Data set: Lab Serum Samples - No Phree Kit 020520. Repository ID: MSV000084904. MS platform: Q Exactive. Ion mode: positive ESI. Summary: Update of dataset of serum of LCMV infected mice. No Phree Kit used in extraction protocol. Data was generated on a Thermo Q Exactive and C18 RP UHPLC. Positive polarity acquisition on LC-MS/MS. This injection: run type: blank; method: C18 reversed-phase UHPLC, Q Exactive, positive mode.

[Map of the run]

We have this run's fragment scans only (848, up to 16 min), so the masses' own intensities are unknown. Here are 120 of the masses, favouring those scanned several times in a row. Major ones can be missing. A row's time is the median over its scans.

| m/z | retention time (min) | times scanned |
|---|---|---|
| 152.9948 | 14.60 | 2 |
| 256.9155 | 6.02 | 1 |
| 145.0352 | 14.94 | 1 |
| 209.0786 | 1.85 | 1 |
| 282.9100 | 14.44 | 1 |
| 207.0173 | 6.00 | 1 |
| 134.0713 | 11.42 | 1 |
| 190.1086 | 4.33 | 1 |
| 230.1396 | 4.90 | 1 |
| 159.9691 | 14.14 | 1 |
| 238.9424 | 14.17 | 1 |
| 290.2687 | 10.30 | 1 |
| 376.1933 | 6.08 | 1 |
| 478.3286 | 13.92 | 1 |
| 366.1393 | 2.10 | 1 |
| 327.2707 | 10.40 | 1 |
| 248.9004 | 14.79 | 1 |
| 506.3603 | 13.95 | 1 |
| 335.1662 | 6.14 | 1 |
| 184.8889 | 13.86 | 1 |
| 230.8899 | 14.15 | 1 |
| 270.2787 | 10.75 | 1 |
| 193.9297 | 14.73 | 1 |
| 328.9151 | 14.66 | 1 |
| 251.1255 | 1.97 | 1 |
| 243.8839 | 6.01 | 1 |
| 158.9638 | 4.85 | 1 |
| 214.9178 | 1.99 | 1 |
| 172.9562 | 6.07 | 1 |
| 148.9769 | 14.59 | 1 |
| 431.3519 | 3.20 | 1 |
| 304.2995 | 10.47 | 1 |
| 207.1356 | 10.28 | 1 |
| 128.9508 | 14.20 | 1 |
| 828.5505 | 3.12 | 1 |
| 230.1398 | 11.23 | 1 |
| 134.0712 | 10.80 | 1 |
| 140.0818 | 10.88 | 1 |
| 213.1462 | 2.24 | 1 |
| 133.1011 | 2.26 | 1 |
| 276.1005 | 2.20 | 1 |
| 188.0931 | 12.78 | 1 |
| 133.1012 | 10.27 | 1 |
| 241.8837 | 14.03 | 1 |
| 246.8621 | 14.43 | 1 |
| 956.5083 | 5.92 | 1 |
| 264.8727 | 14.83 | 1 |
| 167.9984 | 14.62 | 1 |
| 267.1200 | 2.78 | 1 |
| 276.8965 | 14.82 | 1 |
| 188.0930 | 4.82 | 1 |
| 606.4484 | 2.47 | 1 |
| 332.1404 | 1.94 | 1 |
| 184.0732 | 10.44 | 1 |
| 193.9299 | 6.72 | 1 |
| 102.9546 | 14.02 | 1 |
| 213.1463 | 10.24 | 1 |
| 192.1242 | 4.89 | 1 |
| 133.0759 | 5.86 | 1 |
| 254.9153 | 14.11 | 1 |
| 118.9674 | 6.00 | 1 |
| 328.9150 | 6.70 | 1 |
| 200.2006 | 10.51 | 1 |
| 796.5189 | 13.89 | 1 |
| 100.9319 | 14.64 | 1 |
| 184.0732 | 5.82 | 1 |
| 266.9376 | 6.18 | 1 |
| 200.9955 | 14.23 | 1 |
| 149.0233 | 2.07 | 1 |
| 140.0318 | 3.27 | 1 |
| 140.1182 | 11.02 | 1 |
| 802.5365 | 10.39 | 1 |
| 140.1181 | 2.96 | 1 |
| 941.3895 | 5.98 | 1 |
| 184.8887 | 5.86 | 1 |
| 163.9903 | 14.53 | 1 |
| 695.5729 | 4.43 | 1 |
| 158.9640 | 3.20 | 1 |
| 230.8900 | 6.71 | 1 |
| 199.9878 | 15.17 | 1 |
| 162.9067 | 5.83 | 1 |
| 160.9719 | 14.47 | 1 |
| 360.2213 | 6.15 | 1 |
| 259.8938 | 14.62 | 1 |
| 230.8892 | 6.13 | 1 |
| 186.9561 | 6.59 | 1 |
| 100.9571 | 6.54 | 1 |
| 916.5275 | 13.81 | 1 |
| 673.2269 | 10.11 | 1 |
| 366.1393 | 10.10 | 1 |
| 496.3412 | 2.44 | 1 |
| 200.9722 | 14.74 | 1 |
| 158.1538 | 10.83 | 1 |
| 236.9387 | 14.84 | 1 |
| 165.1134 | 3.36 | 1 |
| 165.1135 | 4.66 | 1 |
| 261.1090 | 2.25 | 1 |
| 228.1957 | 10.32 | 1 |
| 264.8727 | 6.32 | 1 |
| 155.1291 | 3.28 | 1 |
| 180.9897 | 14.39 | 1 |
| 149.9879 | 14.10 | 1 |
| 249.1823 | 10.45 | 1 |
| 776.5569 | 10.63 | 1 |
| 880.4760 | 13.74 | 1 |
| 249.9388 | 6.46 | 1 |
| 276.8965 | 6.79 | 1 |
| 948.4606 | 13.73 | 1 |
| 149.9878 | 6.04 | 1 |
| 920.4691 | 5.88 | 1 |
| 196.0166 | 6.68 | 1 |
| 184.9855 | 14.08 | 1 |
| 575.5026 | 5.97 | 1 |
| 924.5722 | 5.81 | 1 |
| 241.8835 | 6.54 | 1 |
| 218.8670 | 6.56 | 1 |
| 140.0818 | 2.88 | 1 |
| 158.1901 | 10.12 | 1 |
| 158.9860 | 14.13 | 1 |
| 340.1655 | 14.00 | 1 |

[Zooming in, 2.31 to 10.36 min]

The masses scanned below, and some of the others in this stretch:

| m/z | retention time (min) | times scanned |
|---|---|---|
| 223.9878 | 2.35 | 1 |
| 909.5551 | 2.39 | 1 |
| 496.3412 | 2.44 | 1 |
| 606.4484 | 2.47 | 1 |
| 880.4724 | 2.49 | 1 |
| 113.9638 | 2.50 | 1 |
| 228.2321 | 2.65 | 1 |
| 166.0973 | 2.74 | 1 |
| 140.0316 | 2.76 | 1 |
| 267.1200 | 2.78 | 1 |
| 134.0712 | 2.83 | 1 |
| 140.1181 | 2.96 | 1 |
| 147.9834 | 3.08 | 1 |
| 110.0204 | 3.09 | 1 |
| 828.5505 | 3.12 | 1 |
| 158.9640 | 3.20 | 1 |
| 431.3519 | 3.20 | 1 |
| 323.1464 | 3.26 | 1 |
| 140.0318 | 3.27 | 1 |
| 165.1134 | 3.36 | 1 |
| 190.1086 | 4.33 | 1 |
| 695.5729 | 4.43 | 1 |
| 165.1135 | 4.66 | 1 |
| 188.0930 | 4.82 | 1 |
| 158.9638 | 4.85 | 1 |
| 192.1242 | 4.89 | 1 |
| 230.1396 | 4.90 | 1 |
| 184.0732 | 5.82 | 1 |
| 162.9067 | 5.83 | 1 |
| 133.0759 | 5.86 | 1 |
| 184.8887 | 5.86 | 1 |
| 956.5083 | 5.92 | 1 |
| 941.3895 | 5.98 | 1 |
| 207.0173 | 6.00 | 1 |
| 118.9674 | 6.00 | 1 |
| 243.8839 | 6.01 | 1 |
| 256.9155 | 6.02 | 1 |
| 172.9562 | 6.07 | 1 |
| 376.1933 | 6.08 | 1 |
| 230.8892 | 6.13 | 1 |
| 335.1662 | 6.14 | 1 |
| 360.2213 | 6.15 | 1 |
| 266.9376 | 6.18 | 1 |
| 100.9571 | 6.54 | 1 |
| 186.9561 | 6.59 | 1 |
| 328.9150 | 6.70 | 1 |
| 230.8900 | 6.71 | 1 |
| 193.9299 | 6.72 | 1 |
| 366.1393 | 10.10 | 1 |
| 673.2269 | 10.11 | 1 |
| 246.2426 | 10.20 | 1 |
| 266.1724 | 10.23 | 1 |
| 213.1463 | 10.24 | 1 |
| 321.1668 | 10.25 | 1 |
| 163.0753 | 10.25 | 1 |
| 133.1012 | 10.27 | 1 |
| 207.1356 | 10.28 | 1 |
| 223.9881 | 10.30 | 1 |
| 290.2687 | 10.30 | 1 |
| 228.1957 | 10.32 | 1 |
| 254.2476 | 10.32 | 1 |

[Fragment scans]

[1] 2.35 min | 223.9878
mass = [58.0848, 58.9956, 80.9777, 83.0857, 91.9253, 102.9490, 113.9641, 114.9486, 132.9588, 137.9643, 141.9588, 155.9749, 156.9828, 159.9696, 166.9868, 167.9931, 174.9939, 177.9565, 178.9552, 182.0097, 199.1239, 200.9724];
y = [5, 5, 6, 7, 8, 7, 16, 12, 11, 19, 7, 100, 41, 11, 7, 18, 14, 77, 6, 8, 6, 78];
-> Reads as inorganic or metal-containing ion.

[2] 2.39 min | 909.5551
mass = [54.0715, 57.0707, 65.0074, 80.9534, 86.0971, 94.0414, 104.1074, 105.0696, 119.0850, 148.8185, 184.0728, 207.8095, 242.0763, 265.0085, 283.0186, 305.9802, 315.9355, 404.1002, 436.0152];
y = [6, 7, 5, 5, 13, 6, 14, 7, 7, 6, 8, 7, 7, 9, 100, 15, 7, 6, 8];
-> Low-mass fragments fit 104.1074 C5H14NO+, 86.0971 C5H12N+.

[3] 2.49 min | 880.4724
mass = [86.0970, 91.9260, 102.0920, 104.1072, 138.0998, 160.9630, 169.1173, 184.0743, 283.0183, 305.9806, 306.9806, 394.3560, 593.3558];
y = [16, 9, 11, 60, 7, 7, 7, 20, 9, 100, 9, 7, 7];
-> Low-mass fragments fit 104.1072 C5H14NO+, 102.0920 C5H12NO+, 86.0970 C5H12N+.

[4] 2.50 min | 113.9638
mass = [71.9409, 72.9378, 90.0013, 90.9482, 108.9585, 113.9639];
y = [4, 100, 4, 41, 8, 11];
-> Likely iron adduct ion: FeC2H4NO+.

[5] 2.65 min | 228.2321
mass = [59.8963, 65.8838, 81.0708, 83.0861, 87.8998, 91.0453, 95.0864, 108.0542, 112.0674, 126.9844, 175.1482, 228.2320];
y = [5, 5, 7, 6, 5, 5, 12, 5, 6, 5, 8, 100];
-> Ion formula probably C14H30NO+.

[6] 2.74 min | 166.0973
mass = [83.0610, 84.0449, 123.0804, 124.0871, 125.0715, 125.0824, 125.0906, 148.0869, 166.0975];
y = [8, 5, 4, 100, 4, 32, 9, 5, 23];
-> Ion C8H12N3O+, likely [M+H]+ of C8H11N3O; structure open.
Peaks: 83.0610 C4H7N2+; 84.0449 C4H6NO+; 124.0871 C6H10N3+; 125.0715 C6H9N2O+; 148.0869 C8H10N3+; 166.0975 precursor
Candidates for C8H11N3O [M+H]+, with the chance of each: N-(2,5-dimethylpyrimidin-4-yl)acetamide, CC(=O)Nc1nc(C)ncc1C (in silico), p=0.09; CC(=O)Nc1cnc(C)nc1C (in silico), p=0.04; CC(=O)Nc1nc(C)cnc1C (in silico), p=0.04; other, p=0.83

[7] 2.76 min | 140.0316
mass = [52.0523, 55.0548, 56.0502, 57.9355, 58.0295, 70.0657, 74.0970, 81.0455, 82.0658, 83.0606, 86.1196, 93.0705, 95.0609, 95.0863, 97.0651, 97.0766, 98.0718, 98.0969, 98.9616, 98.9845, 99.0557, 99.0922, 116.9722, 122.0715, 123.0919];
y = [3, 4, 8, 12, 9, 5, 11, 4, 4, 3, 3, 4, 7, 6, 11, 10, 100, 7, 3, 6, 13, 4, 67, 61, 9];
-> No annotation.

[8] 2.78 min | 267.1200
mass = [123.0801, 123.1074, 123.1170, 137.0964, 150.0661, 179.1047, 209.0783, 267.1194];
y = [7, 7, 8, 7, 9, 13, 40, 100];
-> Low-mass fragments fit 137.0964 C9H13O+, 123.1170 C9H15+.

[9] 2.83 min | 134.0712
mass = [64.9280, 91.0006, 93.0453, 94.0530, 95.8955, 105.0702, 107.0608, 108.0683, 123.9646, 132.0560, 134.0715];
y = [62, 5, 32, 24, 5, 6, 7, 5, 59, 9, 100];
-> Ion formula probably C7H8N3+. May be an in-source fragment.

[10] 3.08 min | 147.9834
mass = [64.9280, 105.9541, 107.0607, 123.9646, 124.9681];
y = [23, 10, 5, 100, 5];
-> Reads as inorganic or metal-containing ion.

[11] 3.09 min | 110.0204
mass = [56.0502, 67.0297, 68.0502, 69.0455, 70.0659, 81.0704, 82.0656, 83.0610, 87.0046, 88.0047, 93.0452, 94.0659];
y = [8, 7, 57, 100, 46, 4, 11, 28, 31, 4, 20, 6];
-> Not annotated.

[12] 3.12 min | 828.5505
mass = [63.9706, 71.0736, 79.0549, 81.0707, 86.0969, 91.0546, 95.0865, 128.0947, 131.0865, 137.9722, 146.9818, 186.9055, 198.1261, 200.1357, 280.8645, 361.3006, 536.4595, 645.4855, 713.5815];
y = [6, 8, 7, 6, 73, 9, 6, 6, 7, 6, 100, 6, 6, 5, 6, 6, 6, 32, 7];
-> Ion C46H80NNaO8P+, likely [M+Na]+ of C46H80NO8P; structure open. Class: Glycerophospholipids.
Peaks: 79.0549 C6H7+; 81.0707 C6H9+; 86.0969 C5H12N+; 91.0546 C7H7+; 95.0865 C7H11+; 131.0865 C10H11+; 146.9818 C2H5NaO4P+; 645.4855 C34H71NaO7P+

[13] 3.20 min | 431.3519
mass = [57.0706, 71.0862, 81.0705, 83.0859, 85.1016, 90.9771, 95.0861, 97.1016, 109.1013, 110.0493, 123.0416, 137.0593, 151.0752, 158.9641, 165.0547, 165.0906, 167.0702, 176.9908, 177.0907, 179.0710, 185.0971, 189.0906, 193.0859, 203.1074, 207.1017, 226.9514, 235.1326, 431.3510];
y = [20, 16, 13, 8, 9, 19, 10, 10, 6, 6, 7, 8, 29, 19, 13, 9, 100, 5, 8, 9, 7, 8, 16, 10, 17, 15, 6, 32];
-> Ion formula probably C28H47O3+.
Peaks: 57.0706 C4H9+; 71.0862 C5H11+; 81.0705 C6H9+; 83.0859 C6H11+; 85.1016 C6H13+; 95.0861 C7H11+; 97.1016 C7H13+; 109.1013 C8H13+; 137.0593 C8H9O2+; 151.0752 C9H11O2+; 165.0547 C9H9O3+; 165.0906 C10H13O2+; 167.0702 C9H11O3+; 177.0907 C11H13O2+; 179.0710 C10H11O3+; 185.0971 C13H13O+; 193.0859 C11H13O3+; 203.1074 C13H15O2+; 207.1017 C12H15O3+; 431.3510 precursor
Candidates for C28H46O3 [M+H]+, with the chance of each: CC(=CCC1=C(O)C(C)=C(C)C(=O)C1=O)CCCC(C)CCCC(C)CCCC(C)C, p=0.15; CC1=C(C)C2=C(CCC(C)(CCCC(C)CCCC(C)CCCC(C)C)O2)C(=O)C1=O, p=0.15; COC1=C(CC=C(C)CCCC(C)CCCC(C)CCCC(C)C)C(=O)C(C)=CC1=O, p=0.04; other, p=0.66

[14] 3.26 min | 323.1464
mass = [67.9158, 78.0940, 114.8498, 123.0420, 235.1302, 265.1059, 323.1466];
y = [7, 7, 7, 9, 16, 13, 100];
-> Ion formula probably C15H24NaO6+.

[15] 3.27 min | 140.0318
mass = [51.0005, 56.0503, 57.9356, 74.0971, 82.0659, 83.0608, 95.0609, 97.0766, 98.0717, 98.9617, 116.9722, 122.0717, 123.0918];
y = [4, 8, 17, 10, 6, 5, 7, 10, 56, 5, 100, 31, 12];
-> No confident match or formula.

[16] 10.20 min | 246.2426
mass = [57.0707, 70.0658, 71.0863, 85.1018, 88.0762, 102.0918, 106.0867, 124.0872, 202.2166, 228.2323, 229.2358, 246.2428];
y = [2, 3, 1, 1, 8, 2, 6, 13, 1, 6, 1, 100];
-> The ion is C14H32NO2+. Class: Fatty Acyls.
Peaks: 57.0707 C4H9+; 71.0863 C5H11+; 85.1018 C6H13+; 202.2166 C12H28NO+; 228.2323 C14H30NO+; 246.2428 precursor

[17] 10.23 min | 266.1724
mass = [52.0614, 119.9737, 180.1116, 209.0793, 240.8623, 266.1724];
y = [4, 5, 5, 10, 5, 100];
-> Reads as inorganic or metal-containing ion. A better scan would help confirm this.

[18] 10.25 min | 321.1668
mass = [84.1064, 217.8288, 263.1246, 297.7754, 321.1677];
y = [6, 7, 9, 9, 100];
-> Ion formula probably C16H26NaO5+. A better scan would help confirm this.

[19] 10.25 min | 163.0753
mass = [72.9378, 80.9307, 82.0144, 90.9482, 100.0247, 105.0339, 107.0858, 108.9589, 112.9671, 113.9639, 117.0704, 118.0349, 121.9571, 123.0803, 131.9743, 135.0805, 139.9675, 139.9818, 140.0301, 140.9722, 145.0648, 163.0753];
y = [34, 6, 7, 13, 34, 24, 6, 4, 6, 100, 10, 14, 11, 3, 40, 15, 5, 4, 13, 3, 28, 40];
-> Ion formula probably C10H11O2+. Some main peaks are unassigned, so the spectrum may be mixed.

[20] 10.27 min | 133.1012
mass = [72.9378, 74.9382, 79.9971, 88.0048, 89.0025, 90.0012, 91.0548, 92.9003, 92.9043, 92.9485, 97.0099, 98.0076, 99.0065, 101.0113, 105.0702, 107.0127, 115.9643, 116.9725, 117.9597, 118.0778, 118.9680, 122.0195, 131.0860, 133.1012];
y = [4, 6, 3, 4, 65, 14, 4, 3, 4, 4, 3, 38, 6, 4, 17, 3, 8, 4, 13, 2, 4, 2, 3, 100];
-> Ion formula probably C10H13+. A better scan would help confirm this. Some main peaks are unassigned, so the spectrum may be mixed.

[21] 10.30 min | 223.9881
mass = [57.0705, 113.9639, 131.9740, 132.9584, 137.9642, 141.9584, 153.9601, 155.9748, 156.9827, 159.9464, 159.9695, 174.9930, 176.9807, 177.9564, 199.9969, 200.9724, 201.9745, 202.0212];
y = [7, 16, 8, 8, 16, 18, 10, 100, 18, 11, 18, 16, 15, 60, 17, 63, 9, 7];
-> Reads as inorganic or metal-containing ion.

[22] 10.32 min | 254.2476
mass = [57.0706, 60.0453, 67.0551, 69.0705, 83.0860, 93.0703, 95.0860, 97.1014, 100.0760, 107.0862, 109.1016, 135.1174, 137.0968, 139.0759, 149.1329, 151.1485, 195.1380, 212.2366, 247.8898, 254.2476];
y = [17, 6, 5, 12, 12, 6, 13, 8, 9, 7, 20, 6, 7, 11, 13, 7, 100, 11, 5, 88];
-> Ion formula probably C16H32NO+. This ion alone may not settle the call.

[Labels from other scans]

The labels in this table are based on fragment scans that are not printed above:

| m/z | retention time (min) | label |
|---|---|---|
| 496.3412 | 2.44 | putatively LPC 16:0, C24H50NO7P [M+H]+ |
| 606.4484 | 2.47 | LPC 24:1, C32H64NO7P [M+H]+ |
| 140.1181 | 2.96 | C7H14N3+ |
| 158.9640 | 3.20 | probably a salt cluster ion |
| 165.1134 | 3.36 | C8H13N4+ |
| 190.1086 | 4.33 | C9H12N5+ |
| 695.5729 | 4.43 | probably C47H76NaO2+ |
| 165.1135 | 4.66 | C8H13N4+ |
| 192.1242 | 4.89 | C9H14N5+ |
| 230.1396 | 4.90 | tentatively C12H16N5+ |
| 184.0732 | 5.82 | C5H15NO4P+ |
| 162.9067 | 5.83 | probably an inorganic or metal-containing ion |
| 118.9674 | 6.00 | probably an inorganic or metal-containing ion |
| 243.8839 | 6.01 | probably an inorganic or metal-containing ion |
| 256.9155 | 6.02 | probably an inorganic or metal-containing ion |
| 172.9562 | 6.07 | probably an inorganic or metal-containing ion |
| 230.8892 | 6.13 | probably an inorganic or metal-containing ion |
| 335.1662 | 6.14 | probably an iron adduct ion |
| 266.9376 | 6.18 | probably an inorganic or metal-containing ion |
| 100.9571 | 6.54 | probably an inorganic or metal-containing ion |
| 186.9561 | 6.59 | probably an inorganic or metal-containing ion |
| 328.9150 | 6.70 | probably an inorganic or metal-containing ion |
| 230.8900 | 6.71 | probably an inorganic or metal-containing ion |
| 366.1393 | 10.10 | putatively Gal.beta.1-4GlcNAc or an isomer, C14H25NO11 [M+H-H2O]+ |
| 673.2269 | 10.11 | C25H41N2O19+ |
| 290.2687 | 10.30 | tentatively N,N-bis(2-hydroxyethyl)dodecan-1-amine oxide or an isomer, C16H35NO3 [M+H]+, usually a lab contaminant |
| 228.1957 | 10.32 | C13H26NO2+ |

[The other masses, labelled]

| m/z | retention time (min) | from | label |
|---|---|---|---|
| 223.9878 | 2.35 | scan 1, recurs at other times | probably an inorganic or metal-containing ion (perhaps background, or a peak's tail) |
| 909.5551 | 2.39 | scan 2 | unlabelled |
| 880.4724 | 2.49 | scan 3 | unlabelled |
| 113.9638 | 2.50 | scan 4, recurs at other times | probably an iron adduct ion (perhaps background, or a peak's tail) |
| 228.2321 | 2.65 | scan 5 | tentatively C14H30NO+ |
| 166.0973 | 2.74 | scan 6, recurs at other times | probably C8H11N3O [M+H]+ (perhaps background, or a peak's tail) |
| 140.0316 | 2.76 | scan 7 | unlabelled |
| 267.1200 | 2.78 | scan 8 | unlabelled |
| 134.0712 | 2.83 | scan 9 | tentatively C7H8N3+ |
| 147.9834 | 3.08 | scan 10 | probably an inorganic or metal-containing ion |
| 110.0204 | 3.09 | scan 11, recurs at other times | unlabelled (perhaps background, or a peak's tail) |
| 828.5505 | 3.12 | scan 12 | probably C46H80NO8P [M+Na]+ |
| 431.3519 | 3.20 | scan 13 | tentatively C28H47O3+ |
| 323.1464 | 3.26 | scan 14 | tentatively C15H24NaO6+ |
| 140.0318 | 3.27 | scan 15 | unlabelled |
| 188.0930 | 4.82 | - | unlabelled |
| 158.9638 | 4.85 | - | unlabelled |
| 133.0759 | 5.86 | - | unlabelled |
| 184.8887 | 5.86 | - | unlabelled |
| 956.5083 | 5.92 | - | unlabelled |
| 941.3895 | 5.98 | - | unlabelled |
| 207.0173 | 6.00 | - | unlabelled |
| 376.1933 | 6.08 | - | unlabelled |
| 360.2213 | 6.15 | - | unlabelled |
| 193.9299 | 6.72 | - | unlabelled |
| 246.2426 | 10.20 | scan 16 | C14H32NO2+ |
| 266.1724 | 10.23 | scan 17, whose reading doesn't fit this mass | unlabelled |
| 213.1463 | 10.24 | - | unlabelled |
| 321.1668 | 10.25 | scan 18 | tentatively C16H26NaO5+ |
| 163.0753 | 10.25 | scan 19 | tentatively C10H11O2+ (the spectrum may be mixed) |
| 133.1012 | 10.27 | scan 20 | tentatively C10H13+ (the spectrum may be mixed) |
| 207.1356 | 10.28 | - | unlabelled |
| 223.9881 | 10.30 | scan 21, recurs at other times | probably an inorganic or metal-containing ion (perhaps background, or a peak's tail) |
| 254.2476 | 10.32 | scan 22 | tentatively C16H32NO+ |